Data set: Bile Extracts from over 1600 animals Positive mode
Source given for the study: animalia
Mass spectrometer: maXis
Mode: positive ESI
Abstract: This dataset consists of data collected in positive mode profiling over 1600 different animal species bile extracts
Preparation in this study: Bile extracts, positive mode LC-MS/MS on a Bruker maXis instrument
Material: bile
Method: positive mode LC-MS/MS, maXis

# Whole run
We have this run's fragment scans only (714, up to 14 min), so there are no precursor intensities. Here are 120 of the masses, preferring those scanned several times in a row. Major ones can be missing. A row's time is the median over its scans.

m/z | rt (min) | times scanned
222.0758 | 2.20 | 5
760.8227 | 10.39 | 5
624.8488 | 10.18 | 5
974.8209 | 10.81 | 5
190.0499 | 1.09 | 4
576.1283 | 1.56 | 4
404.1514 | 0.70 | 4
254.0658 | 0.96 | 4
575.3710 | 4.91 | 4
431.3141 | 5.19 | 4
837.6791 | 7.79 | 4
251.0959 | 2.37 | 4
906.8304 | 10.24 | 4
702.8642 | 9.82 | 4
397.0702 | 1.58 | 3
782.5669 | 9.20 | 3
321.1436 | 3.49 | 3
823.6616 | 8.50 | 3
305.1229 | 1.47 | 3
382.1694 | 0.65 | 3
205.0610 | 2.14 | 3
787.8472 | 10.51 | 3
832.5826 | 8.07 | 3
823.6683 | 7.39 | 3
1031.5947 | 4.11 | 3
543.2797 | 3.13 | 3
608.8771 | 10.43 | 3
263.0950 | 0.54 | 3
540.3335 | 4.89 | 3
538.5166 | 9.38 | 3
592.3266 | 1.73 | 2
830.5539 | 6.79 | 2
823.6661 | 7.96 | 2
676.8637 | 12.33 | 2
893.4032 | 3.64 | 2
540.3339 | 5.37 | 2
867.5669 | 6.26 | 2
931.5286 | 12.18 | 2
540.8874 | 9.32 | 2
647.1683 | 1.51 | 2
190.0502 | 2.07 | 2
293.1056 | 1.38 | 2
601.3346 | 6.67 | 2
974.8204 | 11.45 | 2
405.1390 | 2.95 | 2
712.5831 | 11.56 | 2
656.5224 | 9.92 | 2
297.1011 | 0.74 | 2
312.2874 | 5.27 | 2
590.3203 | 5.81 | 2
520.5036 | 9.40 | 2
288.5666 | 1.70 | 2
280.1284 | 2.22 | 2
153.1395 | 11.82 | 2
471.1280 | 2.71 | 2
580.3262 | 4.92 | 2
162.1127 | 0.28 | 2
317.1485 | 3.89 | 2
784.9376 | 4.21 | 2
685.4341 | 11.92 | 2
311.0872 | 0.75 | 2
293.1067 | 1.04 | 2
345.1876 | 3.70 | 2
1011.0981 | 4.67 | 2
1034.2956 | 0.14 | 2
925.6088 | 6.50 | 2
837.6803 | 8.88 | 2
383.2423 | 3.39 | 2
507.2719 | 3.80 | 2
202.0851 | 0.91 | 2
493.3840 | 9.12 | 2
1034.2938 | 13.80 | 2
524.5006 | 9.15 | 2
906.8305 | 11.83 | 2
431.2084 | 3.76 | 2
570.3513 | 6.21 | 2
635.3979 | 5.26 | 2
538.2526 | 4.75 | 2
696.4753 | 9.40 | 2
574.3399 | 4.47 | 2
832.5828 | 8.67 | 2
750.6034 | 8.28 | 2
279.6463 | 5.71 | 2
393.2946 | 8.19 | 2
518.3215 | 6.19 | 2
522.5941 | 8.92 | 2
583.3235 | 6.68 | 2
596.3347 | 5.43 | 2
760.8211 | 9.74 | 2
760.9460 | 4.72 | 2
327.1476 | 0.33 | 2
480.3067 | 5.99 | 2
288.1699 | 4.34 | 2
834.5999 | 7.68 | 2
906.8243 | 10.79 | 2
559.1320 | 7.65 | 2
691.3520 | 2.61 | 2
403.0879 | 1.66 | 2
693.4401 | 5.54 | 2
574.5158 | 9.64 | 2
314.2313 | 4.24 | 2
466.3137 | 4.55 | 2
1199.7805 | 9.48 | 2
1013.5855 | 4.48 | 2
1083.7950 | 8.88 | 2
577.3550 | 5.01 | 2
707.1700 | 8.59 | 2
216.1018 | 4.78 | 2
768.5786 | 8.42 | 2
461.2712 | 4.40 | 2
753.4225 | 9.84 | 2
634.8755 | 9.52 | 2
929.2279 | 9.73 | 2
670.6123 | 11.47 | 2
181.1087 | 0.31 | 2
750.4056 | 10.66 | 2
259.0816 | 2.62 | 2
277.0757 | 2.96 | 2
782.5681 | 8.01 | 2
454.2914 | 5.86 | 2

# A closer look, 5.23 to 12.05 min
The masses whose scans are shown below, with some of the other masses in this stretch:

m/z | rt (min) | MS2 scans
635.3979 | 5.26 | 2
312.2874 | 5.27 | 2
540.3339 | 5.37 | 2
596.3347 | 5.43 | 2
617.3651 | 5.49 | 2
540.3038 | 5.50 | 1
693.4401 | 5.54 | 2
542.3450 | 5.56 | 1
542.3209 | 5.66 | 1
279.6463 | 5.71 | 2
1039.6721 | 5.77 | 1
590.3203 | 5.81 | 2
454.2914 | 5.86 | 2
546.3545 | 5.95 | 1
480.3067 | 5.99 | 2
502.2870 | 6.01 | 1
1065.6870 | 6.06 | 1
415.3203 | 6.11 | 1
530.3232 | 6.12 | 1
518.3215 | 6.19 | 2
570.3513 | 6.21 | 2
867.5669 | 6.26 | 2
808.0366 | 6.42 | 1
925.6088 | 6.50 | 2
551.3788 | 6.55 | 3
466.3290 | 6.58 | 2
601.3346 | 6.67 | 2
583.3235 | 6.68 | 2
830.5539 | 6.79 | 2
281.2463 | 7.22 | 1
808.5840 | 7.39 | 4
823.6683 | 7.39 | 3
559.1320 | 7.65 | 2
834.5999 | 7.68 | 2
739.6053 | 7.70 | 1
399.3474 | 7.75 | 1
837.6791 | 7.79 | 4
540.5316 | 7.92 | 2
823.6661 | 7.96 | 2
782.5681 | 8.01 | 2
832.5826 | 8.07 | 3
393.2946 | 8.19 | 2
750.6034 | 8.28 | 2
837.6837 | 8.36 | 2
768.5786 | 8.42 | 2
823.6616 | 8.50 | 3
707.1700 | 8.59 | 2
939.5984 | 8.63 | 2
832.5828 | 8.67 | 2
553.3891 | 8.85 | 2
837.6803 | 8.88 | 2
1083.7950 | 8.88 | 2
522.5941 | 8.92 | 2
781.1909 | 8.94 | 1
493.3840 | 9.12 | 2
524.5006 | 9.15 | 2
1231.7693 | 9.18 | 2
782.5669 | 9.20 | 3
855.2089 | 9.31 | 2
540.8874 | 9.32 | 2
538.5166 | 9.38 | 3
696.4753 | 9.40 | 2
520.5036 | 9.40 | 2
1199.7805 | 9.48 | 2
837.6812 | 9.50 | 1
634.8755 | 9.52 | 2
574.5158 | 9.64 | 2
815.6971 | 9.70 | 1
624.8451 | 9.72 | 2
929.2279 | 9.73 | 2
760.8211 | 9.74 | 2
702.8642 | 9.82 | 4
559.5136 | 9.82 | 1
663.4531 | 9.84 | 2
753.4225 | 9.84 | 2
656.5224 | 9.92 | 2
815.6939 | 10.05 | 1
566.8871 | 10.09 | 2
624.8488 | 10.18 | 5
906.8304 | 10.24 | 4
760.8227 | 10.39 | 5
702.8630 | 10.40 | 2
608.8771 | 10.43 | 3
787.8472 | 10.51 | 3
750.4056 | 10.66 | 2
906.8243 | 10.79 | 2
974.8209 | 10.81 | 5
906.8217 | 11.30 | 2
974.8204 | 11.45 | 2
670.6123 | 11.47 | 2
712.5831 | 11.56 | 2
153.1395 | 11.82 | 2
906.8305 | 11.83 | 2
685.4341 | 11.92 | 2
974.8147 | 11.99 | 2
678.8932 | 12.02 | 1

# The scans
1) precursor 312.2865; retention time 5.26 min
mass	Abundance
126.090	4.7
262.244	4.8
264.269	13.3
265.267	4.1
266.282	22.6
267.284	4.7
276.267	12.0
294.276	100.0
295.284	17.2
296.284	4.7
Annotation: The ion is C19H38NO2+. This scan alone may not settle the call.

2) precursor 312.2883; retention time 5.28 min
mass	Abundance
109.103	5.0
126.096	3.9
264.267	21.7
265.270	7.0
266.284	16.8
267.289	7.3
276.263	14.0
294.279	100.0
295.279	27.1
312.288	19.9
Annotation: The ion is C19H38NO2+. This scan alone may not settle the call.
Annotated peaks:
  m/z 312.288 C19H38NO2+ (precursor)
  m/z 294.279 C19H36NO+ loss of H2O
  m/z 266.284 C18H36N+ loss of CH2O2
  m/z 264.267 C18H34N+ loss of CH4O2

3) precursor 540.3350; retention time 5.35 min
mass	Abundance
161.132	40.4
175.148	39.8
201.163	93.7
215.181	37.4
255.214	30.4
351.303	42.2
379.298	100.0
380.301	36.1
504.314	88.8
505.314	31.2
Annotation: The ion is C29H50NO6S+. Class: Steroids and steroid derivatives. This scan alone may not settle the call.
Annotated peaks:
  m/z 504.314 C29H46NO4S+ loss of 2 H2O
  m/z 379.298 C27H39O+
  m/z 351.303 C26H39+
  m/z 255.214 C16H31S+
  m/z 201.163 C15H21+
  m/z 175.148 C13H19+
  m/z 161.132 C12H17+

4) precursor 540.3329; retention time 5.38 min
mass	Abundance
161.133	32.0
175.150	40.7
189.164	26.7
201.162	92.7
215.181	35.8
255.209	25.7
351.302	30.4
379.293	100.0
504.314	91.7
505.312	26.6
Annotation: The ion is C29H50NO6S+. This scan alone may not settle the call.
Annotated peaks:
  m/z 504.314 C29H46NO4S+ loss of 2 H2O
  m/z 351.302 C26H39+
  m/z 255.209 C19H27+
  m/z 201.162 C15H21+
  m/z 189.164 C14H21+
  m/z 175.150 C10H23S+
  m/z 161.133 C12H17+

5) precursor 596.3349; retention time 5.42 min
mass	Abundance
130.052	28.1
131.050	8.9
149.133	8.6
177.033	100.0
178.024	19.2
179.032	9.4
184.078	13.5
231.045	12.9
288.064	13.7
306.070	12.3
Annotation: Ion C30H50N3O7S+, likely [M+H]+ of C30H49N3O7S; structure open.
Annotated peaks:
  m/z 184.078 C9H14NOS+
  m/z 179.032 C4H7N2O6+
  m/z 178.024 C7H4N3O3+
  m/z 149.133 C11H17+
  m/z 131.050 C9H7O+
Candidates for C30H49N3O7S [M+H]+, with the chance of each:
  CC(C)=CCCC(C)=CCCC(C)=CCCC(C)=CCS(=O)CC(NC(=O)CCC(N)C(=O)O)C(=O)NCC(=O)O (in silico): 0.21
  none of these: 0.79

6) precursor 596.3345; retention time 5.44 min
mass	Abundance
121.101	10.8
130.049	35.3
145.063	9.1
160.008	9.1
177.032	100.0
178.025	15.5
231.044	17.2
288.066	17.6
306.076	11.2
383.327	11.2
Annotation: Ion C30H50N3O7S+, likely [M+H]+ of C30H49N3O7S; structure open. This scan alone may not settle the call.
Annotated peaks:
  m/z 383.327 C22H43N2O3+
  m/z 178.025 C7H4N3O3+
  m/z 130.049 C5H8NO3+
  m/z 121.101 C9H13+
Candidates for C30H49N3O7S [M+H]+, with the chance of each:
  CC(C)=CCCC(C)=CCCC(C)=CCCC(C)=CCS(=O)CC(NC(=O)CCC(N)C(=O)O)C(=O)NCC(=O)O (in silico): 0.17
  none of these: 0.83

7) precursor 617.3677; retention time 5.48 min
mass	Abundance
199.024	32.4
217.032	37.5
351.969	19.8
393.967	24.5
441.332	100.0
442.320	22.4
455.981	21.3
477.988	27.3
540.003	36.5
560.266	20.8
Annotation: Ion C33H54NaO9+, likely [M+Na]+ of C33H54O9; structure open. This scan alone may not settle the call.
Annotated peaks:
  m/z 441.332 C27H46NaO3+ loss of C6H8O6
  m/z 217.032 C6H10NaO7+
  m/z 199.024 C8H7O6+

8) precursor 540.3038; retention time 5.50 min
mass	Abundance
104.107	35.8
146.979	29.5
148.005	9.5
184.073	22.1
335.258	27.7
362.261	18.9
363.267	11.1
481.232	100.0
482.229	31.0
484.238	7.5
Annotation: Probably LPC 18:3, C26H48NO7P, as [M+Na]+. This scan alone may not settle the call.
Annotated peaks:
  m/z 482.229 C22H38NNaO7P+ loss of C4H10
  m/z 481.232 C23H39NaO7P+ loss of C3H9N
  m/z 104.107 C5H14NO+

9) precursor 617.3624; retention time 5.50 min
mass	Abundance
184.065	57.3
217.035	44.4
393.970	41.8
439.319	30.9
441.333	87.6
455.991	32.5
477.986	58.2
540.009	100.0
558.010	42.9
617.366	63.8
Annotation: The ion is C33H54NaO9+. This scan alone may not settle the call. Much of the strong signal is not assigned to this ion.

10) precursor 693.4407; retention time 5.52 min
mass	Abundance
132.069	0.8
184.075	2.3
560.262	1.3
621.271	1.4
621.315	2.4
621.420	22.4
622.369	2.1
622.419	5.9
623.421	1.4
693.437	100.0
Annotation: Ion formula probably C33H66NaO13+.
Candidates for C33H66O13 [M+Na]+, with the chance of each:
  CCCCCCCCCCOCCOCCOCCOCCOCCOCCOCCOCCOCCOCCOCCC(=O)O: 0.46
  none of these: 0.54

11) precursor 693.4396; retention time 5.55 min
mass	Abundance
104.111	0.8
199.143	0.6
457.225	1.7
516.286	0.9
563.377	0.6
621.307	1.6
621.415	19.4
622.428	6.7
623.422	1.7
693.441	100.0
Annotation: Ion formula probably C33H66NaO13+.
Annotated peaks:
  m/z 693.441 C33H66NaO13+ (precursor)
  m/z 457.225 C19H37O12+
Candidates for C33H66O13 [M+Na]+, with the chance of each:
  CC(O)COC(C)COC(C)COC(C)COC(C)COC(C)COC(C)COC(C)COC(C)COC(C)COCCC(=O)O: 0.49
  none of these: 0.51

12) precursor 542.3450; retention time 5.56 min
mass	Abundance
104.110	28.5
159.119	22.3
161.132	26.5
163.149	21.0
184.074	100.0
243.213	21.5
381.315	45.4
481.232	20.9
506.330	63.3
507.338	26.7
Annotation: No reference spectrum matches. No confident formula. Small ions: 163.149 C12H19+.

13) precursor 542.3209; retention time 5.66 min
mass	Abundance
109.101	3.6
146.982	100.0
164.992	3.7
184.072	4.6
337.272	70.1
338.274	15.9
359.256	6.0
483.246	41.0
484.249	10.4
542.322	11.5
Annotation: Ion C26H50NNaO7P+, likely [M+Na]+ of C26H50NO7P; structure open.
Annotated peaks:
  m/z 542.322 C26H50NNaO7P+ (precursor)
  m/z 483.246 C23H41NaO7P+ loss of C3H9N
  m/z 146.982 C2H5NaO4P+

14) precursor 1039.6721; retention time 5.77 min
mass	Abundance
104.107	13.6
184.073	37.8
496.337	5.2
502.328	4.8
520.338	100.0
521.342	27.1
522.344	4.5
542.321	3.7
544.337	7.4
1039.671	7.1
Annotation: Ion formula probably C52H101N2O14P2+. Much of the strong signal is not assigned to this ion.

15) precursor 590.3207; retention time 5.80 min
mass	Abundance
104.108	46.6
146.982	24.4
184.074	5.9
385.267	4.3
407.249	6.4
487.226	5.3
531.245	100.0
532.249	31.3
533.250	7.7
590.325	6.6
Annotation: A weak lead: LPC 22:6, C30H50NO7P, [M+Na]+.
Annotated peaks:
  m/z 590.325 C30H50NNaO7P+ (precursor)
  m/z 531.245 C27H41NaO7P+ loss of C3H9N
  m/z 146.982 C2H5NaO4P+
  m/z 104.108 C5H14NO+

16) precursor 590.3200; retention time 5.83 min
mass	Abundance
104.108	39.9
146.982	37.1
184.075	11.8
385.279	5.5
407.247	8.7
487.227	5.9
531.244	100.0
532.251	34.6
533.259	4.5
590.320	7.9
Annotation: A weak lead: LPC 22:6, C30H50NO7P, [M+Na]+.
Annotated peaks:
  m/z 590.320 C30H50NNaO7P+ (precursor)
  m/z 533.259 C27H43NaO7P+ loss of C3H7N
  m/z 531.244 C27H41NaO7P+ loss of C3H9N
  m/z 146.982 C2H5NaO4P+
  m/z 104.108 C5H14NO+

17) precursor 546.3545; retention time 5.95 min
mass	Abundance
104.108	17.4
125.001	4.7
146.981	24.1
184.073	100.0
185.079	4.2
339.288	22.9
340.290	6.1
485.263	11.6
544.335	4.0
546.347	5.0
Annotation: Probably LPC 20:3, C28H52NO7P, as [M+H]+.
Annotated peaks:
  m/z 339.288 C21H39O3+
  m/z 184.073 C5H15NO4P+
  m/z 125.001 C2H6O4P+
  m/z 104.108 C5H14NO+

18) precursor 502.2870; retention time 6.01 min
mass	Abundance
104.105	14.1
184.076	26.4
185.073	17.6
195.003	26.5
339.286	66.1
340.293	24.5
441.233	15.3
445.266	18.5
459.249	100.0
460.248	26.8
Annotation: A weak lead: LPE 18:1, C23H46NO7P, [M+Na]+.
Annotated peaks:
  m/z 460.248 C20H40NNaO7P+ loss of C3H6
  m/z 459.249 C21H41NaO7P+ loss of C2H5N
  m/z 445.266 C21H43NaO6P+ loss of C2H3NO
  m/z 195.003 C3H9NaO6P+
  m/z 184.076 C12H10NO+

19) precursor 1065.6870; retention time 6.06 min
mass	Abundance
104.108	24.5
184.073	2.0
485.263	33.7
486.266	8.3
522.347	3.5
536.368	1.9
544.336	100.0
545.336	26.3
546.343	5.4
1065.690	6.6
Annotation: The ion is C52H104N2NaO14P2+. Much of the strong signal is not assigned to this ion.

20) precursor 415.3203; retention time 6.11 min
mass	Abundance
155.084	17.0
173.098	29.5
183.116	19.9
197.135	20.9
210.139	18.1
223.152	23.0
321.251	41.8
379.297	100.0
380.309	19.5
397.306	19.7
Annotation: The ion is C27H43O3+. Class: Steroids and steroid derivatives. This scan alone may not settle the call.
Annotated peaks:
  m/z 397.306 C27H41O2+ loss of H2O
  m/z 379.297 C27H39O+ loss of 2 H2O
  m/z 183.116 C14H15+
  m/z 173.098 C12H13O+

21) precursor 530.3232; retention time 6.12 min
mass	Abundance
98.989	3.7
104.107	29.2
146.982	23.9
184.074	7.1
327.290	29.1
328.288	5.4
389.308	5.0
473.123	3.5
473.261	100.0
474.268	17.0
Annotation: The ion is C27H49NO7P+. This scan alone may not settle the call. Much of the strong signal is not assigned to this ion.

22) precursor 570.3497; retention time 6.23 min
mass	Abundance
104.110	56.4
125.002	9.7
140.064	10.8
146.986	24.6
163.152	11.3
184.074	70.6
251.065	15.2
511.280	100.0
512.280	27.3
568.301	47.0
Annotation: A weak lead: LPC 20:2, C28H54NO7P, [M+Na]+.
Annotated peaks:
  m/z 512.280 C24H44NNaO7P+ loss of C4H10
  m/z 511.280 C25H45NaO7P+ loss of C3H9N

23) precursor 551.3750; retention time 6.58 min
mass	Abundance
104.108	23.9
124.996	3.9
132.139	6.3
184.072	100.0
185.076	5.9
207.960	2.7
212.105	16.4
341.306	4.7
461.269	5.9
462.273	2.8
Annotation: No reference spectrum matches. No confident formula. Small ions: 132.139 C7H18NO+, 104.108 C5H14NO+. Often a marker: 104.108 (choline); isomers are possible.

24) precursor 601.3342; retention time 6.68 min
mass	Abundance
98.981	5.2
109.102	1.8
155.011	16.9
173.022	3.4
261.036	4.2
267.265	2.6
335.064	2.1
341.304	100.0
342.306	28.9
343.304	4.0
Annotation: Probably LPI 18:0, C27H53O12P, as [M+H]+.
Annotated peaks:
  m/z 341.304 C21H41O3+
  m/z 261.036 C6H14O9P+

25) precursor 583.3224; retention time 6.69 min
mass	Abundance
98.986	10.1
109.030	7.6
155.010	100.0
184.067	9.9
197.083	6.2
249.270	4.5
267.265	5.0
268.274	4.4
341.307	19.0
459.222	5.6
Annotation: Probably LPI 18:0, C27H53O12P, as [M+H-H2O]+.
Annotated peaks:
  m/z 341.307 C21H41O3+
  m/z 197.083 C10H13O4+
  m/z 155.010 C3H8O5P+

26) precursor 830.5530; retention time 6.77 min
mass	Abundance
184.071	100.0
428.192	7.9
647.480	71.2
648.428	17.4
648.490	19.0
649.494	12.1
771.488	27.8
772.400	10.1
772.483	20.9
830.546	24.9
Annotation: Ion formula probably C42H82NNaO11P+.

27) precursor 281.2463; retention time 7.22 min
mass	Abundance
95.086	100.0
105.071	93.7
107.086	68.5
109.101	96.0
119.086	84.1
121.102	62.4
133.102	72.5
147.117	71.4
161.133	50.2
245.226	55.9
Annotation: The ion is C18H33O2+.
Annotated peaks:
  m/z 245.226 C18H29+ loss of 2 H2O
  m/z 147.117 C11H15+
  m/z 133.102 C10H13+
  m/z 121.102 C9H13+ loss of C9H20O2
  m/z 119.086 C9H11+
  m/z 109.101 C8H13+ loss of C10H20O2
  m/z 107.086 C8H11+ loss of C10H22O2
  m/z 105.071 C8H9+
  m/z 95.086 C7H11+ loss of C11H22O2

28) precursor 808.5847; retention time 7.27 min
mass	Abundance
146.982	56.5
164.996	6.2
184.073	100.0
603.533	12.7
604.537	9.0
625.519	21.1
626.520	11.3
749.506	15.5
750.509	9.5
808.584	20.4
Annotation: Probably PC 38:5, C46H82NO8P, as [M+H]+. This scan alone may not settle the call.
Annotated peaks:
  m/z 808.584 C46H83NO8P+ (precursor)
  m/z 750.509 C42H73NO8P+ loss of C4H10
  m/z 749.506 C43H74O8P+ loss of C3H9N
  m/z 604.537 C35H75NO4P+
  m/z 184.073 C5H15NO4P+
  m/z 164.996 C4H6O5P+

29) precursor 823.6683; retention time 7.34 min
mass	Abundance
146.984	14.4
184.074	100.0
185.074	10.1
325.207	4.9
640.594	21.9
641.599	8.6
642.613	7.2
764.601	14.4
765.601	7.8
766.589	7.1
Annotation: Ion formula probably C46H93N2NaO6P+.
Annotated peaks:
  m/z 764.601 C43H84NNaO6P+ loss of C3H9N
  m/z 146.984 C4H4O4P+

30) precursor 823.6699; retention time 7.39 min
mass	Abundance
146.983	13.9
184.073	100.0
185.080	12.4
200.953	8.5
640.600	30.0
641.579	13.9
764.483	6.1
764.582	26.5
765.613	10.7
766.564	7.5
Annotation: Ion formula probably C48H92N2O6P+.
Annotated peaks:
  m/z 765.613 C46H86O6P+ loss of C2H6N2
  m/z 184.073 C5H15NO4P+
  m/z 146.983 C4H4O4P+

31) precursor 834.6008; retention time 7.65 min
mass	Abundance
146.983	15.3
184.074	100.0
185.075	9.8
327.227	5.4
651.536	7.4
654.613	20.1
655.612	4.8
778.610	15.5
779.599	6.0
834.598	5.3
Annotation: Ion C48H85NO8P+, likely [M+H]+ of C48H84NO8P; structure open. Class: Glycerophospholipids.
Annotated peaks:
  m/z 834.598 C48H85NO8P+ (precursor)
  m/z 779.599 C46H84O7P+ loss of C2HNO
  m/z 778.610 C46H85NO6P+ loss of C2O2
  m/z 327.227 C15H36O5P+
  m/z 184.074 C5H15NO4P+
  m/z 146.983 C4H4O4P+

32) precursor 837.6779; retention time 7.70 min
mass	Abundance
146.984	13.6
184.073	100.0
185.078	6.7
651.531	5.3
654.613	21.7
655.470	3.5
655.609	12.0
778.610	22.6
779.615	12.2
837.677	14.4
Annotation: Ion formula probably C47H95N2NaO6P+.
Annotated peaks:
  m/z 837.677 C47H95N2NaO6P+ (precursor)
  m/z 778.610 C44H86NNaO6P+ loss of C3H9N
  m/z 146.984 C4H4O4P+

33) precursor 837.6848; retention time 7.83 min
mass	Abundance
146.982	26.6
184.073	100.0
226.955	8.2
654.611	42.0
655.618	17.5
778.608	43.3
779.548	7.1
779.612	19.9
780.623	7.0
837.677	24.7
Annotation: Ion formula probably C47H95N2NaO6P+.
Annotated peaks:
  m/z 837.677 C47H95N2NaO6P+ (precursor)
  m/z 780.623 C44H88NNaO6P+ loss of C3H7N
  m/z 778.608 C44H86NNaO6P+ loss of C3H9N
  m/z 146.982 C2H5NaO4P+

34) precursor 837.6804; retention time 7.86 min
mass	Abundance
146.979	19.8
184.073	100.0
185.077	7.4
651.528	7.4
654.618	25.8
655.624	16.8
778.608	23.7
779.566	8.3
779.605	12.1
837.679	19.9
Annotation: Ion formula probably C47H95N2NaO6P+.
Annotated peaks:
  m/z 837.679 C47H95N2NaO6P+ (precursor)
  m/z 779.605 C43H85N2NaO6P+ loss of C4H10
  m/z 778.608 C44H86NNaO6P+ loss of C3H9N

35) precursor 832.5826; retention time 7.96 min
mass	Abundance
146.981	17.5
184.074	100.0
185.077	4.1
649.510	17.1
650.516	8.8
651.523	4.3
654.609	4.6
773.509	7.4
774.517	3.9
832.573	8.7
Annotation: Ion formula probably C46H84NNaO8P+.
Annotated peaks:
  m/z 773.509 C43H75NaO8P+ loss of C3H9N
  m/z 146.981 C2H5NaO4P+

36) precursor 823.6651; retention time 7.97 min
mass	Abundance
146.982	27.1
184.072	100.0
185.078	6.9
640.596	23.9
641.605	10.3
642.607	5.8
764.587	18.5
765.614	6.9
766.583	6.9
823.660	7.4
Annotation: Ion formula probably C46H93N2NaO6P+.
Annotated peaks:
  m/z 823.660 C46H93N2NaO6P+ (precursor)
  m/z 765.614 C44H87NaO6P+ loss of C2H6N2
  m/z 764.587 C43H84NNaO6P+ loss of C3H9N

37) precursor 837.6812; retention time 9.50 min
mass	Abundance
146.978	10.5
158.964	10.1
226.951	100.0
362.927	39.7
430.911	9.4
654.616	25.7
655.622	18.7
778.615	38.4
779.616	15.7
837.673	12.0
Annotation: Ion formula probably C47H95N2NaO6P+. Much of the strong signal is not assigned to this ion.

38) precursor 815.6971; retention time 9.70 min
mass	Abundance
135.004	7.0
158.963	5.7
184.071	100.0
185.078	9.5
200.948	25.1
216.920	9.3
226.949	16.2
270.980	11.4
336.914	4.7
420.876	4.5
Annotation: The ion is C47H96N2O6P+.

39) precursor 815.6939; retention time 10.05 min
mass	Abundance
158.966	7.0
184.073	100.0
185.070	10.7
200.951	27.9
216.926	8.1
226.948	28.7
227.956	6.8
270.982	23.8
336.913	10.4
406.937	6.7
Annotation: [M+H]+ of SM 42:1;O2, C47H95N2O6P (rule-based lipid annotation).
Annotated peaks:
  m/z 184.073 C5H15NO4P+

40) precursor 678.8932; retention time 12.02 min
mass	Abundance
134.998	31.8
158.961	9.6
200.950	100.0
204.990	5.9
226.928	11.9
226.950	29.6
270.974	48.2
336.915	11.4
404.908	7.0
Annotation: Reads as inorganic or metal-containing ion.

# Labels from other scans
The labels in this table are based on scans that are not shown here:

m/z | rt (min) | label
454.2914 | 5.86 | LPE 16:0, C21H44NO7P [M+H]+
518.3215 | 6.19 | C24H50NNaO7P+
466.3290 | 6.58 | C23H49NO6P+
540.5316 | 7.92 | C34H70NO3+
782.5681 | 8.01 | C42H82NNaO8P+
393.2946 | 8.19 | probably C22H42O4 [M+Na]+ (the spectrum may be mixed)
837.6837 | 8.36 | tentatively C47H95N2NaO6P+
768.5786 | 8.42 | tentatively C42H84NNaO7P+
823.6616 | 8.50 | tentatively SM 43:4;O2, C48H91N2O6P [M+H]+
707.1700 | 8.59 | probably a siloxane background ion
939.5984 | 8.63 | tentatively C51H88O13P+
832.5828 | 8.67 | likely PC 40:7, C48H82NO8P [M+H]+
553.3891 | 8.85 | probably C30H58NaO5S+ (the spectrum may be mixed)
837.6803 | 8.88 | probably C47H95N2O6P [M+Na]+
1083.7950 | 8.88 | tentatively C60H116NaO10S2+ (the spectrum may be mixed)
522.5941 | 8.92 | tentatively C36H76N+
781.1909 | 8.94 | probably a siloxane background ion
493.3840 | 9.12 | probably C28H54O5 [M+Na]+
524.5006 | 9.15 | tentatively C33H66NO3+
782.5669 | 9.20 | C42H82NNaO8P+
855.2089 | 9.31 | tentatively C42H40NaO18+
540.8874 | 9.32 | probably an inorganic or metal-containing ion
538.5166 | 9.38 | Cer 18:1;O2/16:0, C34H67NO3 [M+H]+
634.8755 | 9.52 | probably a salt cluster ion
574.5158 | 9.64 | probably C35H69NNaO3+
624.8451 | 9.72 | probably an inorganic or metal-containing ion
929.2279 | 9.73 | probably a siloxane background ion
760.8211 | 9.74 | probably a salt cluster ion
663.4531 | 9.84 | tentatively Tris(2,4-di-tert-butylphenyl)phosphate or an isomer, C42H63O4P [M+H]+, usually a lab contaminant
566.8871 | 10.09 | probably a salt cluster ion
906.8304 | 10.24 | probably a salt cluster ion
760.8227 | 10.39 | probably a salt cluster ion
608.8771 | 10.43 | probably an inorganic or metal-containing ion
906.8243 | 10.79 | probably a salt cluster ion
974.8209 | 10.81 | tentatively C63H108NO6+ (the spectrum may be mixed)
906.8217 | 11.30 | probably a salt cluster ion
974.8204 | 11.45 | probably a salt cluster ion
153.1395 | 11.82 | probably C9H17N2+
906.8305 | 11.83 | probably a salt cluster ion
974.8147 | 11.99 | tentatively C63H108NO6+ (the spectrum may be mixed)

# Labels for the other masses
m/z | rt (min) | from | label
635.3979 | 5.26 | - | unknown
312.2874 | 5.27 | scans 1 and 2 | probably C19H38NO2+
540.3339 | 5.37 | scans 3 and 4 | probably C29H50NO6S+
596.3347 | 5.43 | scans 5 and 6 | probably C30H49N3O7S [M+H]+
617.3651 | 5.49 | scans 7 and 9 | probably C33H54O9 [M+Na]+
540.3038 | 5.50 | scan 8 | likely LPC 18:3, C26H48NO7P [M+Na]+
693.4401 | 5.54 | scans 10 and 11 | tentatively C33H66NaO13+
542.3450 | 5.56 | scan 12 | unknown
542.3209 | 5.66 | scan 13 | probably C26H50NO7P [M+Na]+
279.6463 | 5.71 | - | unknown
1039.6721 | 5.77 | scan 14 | tentatively C52H101N2O14P2+ (the spectrum may be mixed)
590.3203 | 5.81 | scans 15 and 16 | tentatively LPC 22:6, C30H50NO7P [M+Na]+
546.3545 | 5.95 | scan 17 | likely LPC 20:3, C28H52NO7P [M+H]+
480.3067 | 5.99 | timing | probably [M+H]+ of the molecule that gives 502.2870 (tentatively LPE 18:1)
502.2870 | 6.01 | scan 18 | tentatively LPE 18:1, C23H46NO7P [M+Na]+
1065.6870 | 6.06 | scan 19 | probably C52H104N2NaO14P2+ (the spectrum may be mixed)
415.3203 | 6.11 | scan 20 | probably C27H43O3+
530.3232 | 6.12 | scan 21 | probably C27H49NO7P+ (the spectrum may be mixed)
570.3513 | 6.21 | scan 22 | tentatively LPC 20:2, C28H54NO7P [M+Na]+
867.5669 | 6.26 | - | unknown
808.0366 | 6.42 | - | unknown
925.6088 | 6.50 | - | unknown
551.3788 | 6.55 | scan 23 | unknown
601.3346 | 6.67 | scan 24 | likely LPI 18:0, C27H53O12P [M+H]+
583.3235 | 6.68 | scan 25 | likely LPI 18:0, C27H53O12P [M+H-H2O]+
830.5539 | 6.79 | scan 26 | tentatively C42H82NNaO11P+
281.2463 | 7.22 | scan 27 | C18H33O2+
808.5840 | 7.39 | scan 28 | likely PC 38:5, C46H82NO8P [M+H]+
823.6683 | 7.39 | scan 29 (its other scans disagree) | tentatively C46H93N2NaO6P+
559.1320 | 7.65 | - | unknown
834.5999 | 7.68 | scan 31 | probably C48H84NO8P [M+H]+
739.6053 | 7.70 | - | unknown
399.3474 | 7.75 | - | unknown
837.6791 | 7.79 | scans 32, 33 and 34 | tentatively C47H95N2NaO6P+
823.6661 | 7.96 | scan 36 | tentatively C46H93N2NaO6P+
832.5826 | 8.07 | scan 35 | tentatively C46H84NNaO8P+
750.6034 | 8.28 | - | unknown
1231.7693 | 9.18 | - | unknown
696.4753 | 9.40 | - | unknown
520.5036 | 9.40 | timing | probably [M+H-H2O]+ of the molecule that gives 538.5166 (Cer 18:1;O2/16:0)
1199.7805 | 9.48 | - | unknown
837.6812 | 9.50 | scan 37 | tentatively C47H95N2NaO6P+ (the spectrum may be mixed)
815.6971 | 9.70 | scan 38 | probably C47H96N2O6P+
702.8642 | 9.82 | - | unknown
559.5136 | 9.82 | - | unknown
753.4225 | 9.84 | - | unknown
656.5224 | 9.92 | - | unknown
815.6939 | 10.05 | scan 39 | SM 42:1;O2, C47H95N2O6P [M+H]+
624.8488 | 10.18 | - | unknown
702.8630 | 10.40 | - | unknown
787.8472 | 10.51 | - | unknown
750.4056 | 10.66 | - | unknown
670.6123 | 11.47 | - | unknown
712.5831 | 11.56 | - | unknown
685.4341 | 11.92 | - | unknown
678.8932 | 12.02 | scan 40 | probably an inorganic or metal-containing ion

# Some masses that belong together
- At 6.01 min, 2 masses probably come from one molecule, tentatively LPE 18:1 (C23H46NO7P): 502.2870 [M+Na]+ and 480.3067 [M+H]+.
- At 9.38 min, 2 masses probably come from one molecule, Cer 18:1;O2/16:0 (C34H67NO3): 538.5166 [M+H]+ and 520.5036 [M+H-H2O]+.